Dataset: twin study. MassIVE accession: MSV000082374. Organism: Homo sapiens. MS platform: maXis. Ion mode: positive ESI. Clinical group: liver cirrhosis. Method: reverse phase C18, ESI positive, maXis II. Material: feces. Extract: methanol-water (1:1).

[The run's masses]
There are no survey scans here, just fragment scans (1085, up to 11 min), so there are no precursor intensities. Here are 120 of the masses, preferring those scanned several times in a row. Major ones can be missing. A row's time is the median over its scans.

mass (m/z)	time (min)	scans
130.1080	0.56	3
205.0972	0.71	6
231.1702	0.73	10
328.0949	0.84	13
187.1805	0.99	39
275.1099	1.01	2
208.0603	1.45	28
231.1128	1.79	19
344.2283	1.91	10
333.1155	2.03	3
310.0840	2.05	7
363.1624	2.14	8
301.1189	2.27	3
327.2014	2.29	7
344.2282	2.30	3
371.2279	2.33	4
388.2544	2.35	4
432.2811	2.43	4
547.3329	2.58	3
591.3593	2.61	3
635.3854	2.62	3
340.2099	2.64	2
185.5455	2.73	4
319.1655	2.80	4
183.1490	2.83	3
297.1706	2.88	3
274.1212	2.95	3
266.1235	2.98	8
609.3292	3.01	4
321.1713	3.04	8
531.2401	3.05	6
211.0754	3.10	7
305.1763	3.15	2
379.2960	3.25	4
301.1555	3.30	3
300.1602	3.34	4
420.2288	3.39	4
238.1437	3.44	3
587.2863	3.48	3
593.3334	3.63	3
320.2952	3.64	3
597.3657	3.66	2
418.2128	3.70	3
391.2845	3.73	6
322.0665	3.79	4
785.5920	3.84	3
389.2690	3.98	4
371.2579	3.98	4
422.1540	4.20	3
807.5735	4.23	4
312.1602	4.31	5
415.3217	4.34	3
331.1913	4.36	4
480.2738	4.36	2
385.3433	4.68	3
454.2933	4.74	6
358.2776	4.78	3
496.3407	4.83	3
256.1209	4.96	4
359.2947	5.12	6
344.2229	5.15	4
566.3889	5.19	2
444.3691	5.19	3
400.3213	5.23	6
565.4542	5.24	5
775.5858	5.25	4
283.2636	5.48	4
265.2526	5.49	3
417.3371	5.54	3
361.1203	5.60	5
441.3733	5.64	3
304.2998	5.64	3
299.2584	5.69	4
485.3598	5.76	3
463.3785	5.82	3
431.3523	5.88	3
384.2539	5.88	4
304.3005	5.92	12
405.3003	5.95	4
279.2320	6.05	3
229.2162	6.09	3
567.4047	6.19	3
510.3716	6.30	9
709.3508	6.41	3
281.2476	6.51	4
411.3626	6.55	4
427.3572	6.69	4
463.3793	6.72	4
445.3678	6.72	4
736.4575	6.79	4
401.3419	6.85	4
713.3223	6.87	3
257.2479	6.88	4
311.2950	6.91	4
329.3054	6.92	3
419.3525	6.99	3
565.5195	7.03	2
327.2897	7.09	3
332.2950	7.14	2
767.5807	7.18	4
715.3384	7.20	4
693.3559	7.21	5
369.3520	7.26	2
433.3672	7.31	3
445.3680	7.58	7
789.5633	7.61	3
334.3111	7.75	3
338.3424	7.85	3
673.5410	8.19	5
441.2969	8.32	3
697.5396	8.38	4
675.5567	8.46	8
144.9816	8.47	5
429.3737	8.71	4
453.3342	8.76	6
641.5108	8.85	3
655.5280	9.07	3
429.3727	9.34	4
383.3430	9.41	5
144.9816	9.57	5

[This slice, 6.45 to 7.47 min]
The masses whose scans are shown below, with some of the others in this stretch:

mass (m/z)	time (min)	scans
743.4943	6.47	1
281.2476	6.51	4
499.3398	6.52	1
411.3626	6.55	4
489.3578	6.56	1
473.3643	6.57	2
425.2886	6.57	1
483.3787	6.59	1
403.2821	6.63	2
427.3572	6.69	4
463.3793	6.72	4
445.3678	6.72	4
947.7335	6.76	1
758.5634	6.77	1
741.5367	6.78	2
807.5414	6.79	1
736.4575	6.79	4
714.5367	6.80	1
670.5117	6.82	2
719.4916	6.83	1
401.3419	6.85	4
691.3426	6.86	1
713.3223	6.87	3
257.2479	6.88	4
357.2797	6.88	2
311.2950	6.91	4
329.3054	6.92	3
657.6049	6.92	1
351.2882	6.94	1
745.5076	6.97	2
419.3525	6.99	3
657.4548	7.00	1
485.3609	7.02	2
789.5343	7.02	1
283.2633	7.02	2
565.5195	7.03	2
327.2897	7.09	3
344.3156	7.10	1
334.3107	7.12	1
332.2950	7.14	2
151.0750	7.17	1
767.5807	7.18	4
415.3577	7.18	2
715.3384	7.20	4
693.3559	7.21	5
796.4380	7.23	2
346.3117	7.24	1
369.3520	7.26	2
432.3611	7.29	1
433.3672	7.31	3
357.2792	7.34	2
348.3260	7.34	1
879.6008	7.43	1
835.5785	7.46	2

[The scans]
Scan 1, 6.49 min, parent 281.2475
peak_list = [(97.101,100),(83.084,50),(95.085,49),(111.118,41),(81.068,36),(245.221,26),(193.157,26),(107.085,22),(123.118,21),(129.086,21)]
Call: Composition C18H33O2+; not identified further. This scan alone may not settle the call.

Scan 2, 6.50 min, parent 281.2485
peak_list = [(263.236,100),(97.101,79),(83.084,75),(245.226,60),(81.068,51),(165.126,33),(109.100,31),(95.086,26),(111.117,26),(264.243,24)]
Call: Composition C18H33O2+; not identified further. This scan alone may not settle the call. Estimated probability 0.97.
Annotated peaks:
  83.084: C6H11+
  97.101: C7H13+
  109.100: C8H13+
  165.126: C11H17O+
  245.226: C18H29+
  263.236: C18H31O+

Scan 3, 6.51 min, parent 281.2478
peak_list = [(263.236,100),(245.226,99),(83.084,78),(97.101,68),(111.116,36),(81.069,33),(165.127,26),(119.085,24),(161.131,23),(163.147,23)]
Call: C18H33O2+; most likely C18H32O2 as [M+H]+. No structure assigned. Estimated probability 0.83.
Annotated peaks:
  81.069: C6H9+
  83.084: C6H11+
  97.101: C7H13+
  111.116: C8H15+
  119.085: C9H11+
  163.147: C12H19+
  165.127: C11H17O+
  245.226: C18H29+
  263.236: C18H31O+

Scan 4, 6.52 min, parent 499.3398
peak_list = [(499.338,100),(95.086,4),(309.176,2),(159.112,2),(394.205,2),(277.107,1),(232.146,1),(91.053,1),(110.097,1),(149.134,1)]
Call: Small ions: 91.053 C7H7+. Possible markers: 91.053 (benzyl or tropylium).

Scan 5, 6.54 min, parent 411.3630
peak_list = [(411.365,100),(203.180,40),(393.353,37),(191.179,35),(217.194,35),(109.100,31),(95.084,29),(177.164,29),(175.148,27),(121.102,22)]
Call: Small ions: 109.100 C8H13+, 95.084 C7H11+.

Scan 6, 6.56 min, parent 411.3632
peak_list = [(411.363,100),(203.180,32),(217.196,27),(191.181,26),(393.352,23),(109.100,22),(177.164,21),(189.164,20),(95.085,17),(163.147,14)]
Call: Neutral losses: H2O to 393.352. Small ions: 163.147 C12H19+, 109.100 C8H13+, 95.085 C7H11+.

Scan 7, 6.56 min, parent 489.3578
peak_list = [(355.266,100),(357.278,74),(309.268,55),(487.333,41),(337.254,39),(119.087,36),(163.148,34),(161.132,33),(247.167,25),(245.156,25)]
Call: Small ions: 161.132 C12H17+.

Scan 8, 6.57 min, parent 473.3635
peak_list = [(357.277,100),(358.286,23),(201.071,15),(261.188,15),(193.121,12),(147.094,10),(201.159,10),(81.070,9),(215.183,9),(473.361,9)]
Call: Composition C30H49O4+; not identified further. Estimated probability 0.98.
Annotated peaks:
  81.070: C6H9+
  193.121: C12H17O2+
  357.277: C24H37O2+
  358.286: C24H38O2+•

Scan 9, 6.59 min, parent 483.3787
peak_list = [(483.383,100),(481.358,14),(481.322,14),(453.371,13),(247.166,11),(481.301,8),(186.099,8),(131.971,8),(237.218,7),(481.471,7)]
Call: No annotation.

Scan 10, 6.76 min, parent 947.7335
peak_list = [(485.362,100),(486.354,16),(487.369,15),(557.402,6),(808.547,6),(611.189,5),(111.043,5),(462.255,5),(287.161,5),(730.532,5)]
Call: C58H100NaO8+; most likely C29H50O4 as [2M+Na]+. No structure assigned. Another ion of the same compound would help confirm this. Estimated probability 0.87.
Annotated peaks:
  111.043: C6H7O2+
  287.161: C16H24NaO3+
  485.362: C31H49O4+

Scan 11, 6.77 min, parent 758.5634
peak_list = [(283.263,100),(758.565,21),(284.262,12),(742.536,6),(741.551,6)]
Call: Best ion formula, uncertain: C38H80NO13+. Estimated probability 0.57.
Possible structures for C38H76O13 [M+NH4]+ (probability):
  15% CCCCCCCCCCCCCCCC(=O)OCCOCCOCCOCCOCCOCCOCCOCCOCCOCCOCCO
  85% none of these
Annotated peaks:
  283.263: C18H35O2+
  758.565: C38H80NO13+ precursor

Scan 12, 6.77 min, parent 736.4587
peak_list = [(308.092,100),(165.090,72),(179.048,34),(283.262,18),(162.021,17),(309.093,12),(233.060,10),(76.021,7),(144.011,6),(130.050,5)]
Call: C39H66N3O8S+; most likely C39H65N3O8S as [M+H]+. No structure assigned. Estimated probability 0.92.
Annotated peaks:
  76.021: C2H6NS+
  130.050: C5H8NO3+
  144.011: C5H6NO2S+
  162.021: C5H8NO3S+
  165.090: C10H13O2+
  233.060: C11H11N3OS+•
  283.262: C18H35O2+
  308.092: C15H18NO4S+

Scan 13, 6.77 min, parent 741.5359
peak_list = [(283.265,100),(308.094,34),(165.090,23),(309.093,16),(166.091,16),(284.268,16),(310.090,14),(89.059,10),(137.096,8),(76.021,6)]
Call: Small ions: 137.096 C9H13O+, 89.059 C4H9O2+.

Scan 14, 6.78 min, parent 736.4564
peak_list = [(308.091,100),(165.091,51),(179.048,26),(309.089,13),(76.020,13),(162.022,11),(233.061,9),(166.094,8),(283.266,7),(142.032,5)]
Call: Composition C39H66N3O8S+; not identified further. Estimated probability 0.96.
Annotated peaks:
  142.032: C6H8NOS+
  162.022: C5H8NO3S+
  233.061: C13H13O2S+
  308.091: C18H14NO4+

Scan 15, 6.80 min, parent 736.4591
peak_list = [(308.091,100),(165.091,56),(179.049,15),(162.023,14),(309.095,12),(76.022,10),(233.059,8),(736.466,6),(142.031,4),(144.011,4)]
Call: Composition C39H66N3O8S+; not identified further. Estimated probability 0.96.
Annotated peaks:
  76.022: C2H6NS+
  142.031: C6H8NOS+
  144.011: C5H6NO2S+
  162.023: C8H6N2S+•
  179.049: C13H7O+
  308.091: C18H14NO4+

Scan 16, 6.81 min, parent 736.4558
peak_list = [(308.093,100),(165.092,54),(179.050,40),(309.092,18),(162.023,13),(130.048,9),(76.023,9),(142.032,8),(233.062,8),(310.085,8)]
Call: C39H66N3O8S+; most likely C39H65N3O8S as [M+H]+. No structure assigned. Estimated probability 0.92.
Annotated peaks:
  142.032: C6H8NOS+
  179.050: C8H9N3S+•
  233.062: C13H13O2S+
  308.093: C15H18NO4S+
  309.092: C19H17O2S+

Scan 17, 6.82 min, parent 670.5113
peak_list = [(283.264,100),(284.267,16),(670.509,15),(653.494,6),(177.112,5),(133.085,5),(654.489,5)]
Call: Best ion formula, uncertain: C34H72NO11+. The call may need more than this one scan.

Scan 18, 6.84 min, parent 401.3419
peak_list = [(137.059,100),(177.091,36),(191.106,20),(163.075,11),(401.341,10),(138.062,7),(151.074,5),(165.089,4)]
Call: Composition C27H45O2+; not identified further. Estimated probability 0.99. Likely class: Prenol lipids.
Annotated peaks:
  137.059: C8H9O2+
  151.074: C9H11O2+
  163.075: C10H11O2+
  165.089: C10H13O2+
  177.091: C11H13O2+
  191.106: C12H15O2+
  401.341: C27H45O2+ precursor

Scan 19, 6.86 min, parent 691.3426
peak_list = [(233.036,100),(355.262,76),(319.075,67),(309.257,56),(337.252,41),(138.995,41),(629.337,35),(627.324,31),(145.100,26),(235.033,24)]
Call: Neutral losses: CH2O2 + H2O to 627.324. Small ions: 145.100 C11H13+.

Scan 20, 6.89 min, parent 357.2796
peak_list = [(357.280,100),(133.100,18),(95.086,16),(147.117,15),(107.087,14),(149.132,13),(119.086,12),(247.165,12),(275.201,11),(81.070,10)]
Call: Small ions: 149.132 C11H17+, 81.070 C6H9+.

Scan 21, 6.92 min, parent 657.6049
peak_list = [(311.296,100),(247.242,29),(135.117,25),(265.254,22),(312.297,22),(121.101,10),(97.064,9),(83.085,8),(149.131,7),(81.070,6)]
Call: Best ion formula, uncertain: C40H81O6+. This scan alone may not settle the call.

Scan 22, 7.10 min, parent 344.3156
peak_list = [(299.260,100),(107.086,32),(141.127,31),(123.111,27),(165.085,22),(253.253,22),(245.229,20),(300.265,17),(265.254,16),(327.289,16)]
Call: Best ion formula, uncertain: C20H42NO3+.

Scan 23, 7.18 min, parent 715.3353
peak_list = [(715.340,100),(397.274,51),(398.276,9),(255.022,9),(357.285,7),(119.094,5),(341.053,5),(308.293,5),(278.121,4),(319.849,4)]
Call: No annotation.

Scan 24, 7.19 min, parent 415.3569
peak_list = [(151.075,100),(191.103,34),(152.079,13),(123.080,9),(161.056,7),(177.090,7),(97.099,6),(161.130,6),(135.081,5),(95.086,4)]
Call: Best ion formula, uncertain: C28H47O2+. This scan alone may not settle the call. Estimated probability 0.71.
Possible structures for C28H46O2 [M+H]+ (probability):
  6% CC(=CCCC1(C)CCc2cc(O)c(C)c(C)c2O1)CCCC(C)CCCC(C)C
  5% CC(C)=CCCC(C)CCCC(C)CCCC1(C)CCc2cc(O)c(C)c(C)c2O1
  89% none of these
Annotated peaks:
  123.080: C8H11O+
  135.081: C9H11O+
  151.075: C9H11O2+
  177.090: C11H13O2+

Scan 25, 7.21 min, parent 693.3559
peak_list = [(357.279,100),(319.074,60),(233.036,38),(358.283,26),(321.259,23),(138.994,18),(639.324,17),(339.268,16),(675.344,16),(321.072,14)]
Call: C41H54ClO7+; most likely C41H53ClO7 as [M+H]+. No structure assigned.

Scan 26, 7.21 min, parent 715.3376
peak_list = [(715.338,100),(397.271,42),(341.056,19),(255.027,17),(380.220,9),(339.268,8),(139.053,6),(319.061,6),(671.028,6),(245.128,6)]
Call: Elutes with scan 25, and the two masses fit one molecule, C41H53ClO7, as [M+H]+ there and [M+Na]+ here. That would make the ion C41H53ClNaO7+.
Annotated peaks:
  139.053: C11H7+
  339.268: C24H35O+
  715.338: C41H53ClNaO7+ precursor

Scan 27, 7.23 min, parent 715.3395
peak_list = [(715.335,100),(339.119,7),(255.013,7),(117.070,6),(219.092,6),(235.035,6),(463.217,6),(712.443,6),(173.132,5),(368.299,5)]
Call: Comes out with scan 25, and the two masses fit one molecule, C41H53ClO7, as [M+H]+ there and [M+Na]+ here. The ion is then C41H53ClNaO7+.

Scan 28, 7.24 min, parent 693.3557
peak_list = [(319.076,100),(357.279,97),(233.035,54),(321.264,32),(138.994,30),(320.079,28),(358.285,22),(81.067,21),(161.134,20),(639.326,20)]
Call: C41H54ClO7+; most likely C41H53ClO7 as [M+H]+. No structure assigned.

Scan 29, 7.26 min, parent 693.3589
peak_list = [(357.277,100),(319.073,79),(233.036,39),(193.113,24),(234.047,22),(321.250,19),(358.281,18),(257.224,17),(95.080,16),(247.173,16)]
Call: Best ion formula, uncertain: C41H54ClO7+. This scan alone may not settle the call.

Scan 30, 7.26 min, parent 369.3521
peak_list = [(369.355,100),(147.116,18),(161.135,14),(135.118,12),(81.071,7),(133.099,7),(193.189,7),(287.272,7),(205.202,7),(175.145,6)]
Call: Small ions: 147.116 C11H15+.

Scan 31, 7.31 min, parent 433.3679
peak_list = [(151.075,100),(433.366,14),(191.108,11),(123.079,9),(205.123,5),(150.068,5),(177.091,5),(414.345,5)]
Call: Tentative formulas, best first: C28H49O3+ 0.61. The first would be C28H48O3 as [M+H]+. Assuming C28H49O3+: peaks explained: 177.091 C11H13O2+, 151.075 C9H11O2+, 123.079 C8H11O+.

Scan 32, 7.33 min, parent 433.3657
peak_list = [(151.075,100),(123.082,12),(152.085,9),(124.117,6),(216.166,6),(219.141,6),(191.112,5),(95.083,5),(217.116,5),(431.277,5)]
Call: Composition C26H50NaO3+; not identified further. Another ion of the same compound would help confirm this.

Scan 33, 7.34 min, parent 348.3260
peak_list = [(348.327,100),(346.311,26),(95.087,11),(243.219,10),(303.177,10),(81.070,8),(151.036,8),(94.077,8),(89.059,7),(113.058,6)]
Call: Small ions: 89.059 C4H9O2+, 81.070 C6H9+. Possible markers: 89.059 (polyethylene glycol unit).

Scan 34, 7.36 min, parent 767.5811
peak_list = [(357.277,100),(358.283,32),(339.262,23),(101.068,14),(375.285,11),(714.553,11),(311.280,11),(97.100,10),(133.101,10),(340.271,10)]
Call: Likely CC(CCC(=O)OC1CCC2(C)C(C1)CC(O)C1C2CCC2(C)C(C(C)CCC(=O)O)CCC12)C1CCC2C3CC(O)C4CC(O)CCC4(C)C3CCC12C or a close isomer (C48H78O7, [M+H]+). Estimated probability 0.74. Likely class: Steroids and steroid derivatives.
Annotated peaks:
  97.100: C7H13+
  133.101: C10H13+
  357.277: C24H37O2+
  714.553: C48H74O4+•

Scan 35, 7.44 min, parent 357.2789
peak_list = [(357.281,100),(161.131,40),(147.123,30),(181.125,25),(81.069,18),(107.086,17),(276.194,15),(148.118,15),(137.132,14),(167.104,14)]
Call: Small ions: 161.131 C12H17+, 147.123 C5H15N4O+, 137.132 C10H17+, 81.069 C6H9+.

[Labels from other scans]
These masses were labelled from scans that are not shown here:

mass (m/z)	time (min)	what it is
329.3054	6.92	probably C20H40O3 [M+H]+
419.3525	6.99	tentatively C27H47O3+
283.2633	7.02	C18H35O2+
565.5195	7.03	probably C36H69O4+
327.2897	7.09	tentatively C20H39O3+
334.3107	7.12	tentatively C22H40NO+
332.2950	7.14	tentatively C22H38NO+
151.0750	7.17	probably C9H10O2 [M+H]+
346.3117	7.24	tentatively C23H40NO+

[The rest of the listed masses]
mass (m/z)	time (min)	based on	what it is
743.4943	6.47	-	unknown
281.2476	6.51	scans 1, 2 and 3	probably C18H32O2 [M+H]+
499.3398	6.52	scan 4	unknown
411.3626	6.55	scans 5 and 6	unknown
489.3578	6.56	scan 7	unknown
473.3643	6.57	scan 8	C30H49O4+
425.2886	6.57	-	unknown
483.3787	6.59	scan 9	unknown
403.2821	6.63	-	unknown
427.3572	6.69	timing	probably [M+H-2H2O]+ of the molecule that gives 947.7335 (C29H50O4)
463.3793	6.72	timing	probably [M+H]+ of the molecule that gives 947.7335 (C29H50O4)
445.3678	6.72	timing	probably [M+H-H2O]+ of the molecule that gives 947.7335 (C29H50O4)
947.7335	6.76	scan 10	probably C29H50O4 [2M+Na]+
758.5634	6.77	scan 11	tentatively C38H80NO13+
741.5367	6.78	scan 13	unknown
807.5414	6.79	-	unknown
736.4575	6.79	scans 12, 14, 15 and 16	probably C39H65N3O8S [M+H]+
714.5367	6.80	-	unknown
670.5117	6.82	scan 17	tentatively C34H72NO11+
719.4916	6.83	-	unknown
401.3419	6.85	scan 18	C27H45O2+
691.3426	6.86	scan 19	unknown
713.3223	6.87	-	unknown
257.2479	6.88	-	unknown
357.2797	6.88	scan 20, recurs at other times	unknown (perhaps background, or a peak's tail)
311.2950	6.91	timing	probably [M+H-H2O]+ of the molecule that gives 329.3054 (C20H40O3)
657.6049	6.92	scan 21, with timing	probably [2M+H]+ of the molecule that gives 329.3054 (C20H40O3)
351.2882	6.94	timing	probably [M+Na]+ of the molecule that gives 329.3054 (C20H40O3)
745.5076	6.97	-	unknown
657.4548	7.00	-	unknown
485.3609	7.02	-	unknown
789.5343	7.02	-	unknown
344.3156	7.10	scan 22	tentatively C20H42NO3+
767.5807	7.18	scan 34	likely CC(CCC(=O)OC1CCC2(C)C(C1)CC(O)C1C2CCC2(C)C(C(C)CCC(=O)O)CCC12)C1CCC2C3CC(O)C4CC(O)CCC4(C)C3CCC12C or an isomer, C48H78O7 [M+H]+
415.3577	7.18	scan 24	tentatively C28H47O2+
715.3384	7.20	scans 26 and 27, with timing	probably [M+Na]+ of the molecule that gives 693.3559 (C41H53ClO7)
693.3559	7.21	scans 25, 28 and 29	probably C41H53ClO7 [M+H]+
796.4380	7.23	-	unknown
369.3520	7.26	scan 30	unknown
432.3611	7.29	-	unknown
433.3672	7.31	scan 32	probably C26H50NaO3+
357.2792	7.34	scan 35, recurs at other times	unknown (perhaps background, or a peak's tail)
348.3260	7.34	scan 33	unknown
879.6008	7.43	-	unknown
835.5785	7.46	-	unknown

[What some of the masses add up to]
- At 6.76 min, 4 masses probably come from one molecule, C29H50O4: 947.7335 [2M+Na]+, 463.3793 [M+H]+, 445.3678 [M+H-H2O]+ and 427.3572 [M+H-2H2O]+.
- At 6.92 min, 4 masses probably come from one molecule, C20H40O3: 329.3054 [M+H]+, 351.2882 [M+Na]+, 311.2950 [M+H-H2O]+ and 657.6049 [2M+H]+.
- At 7.21 min, 2 masses probably come from one molecule, C41H53ClO7: 693.3559 [M+H]+ and 715.3384 [M+Na]+.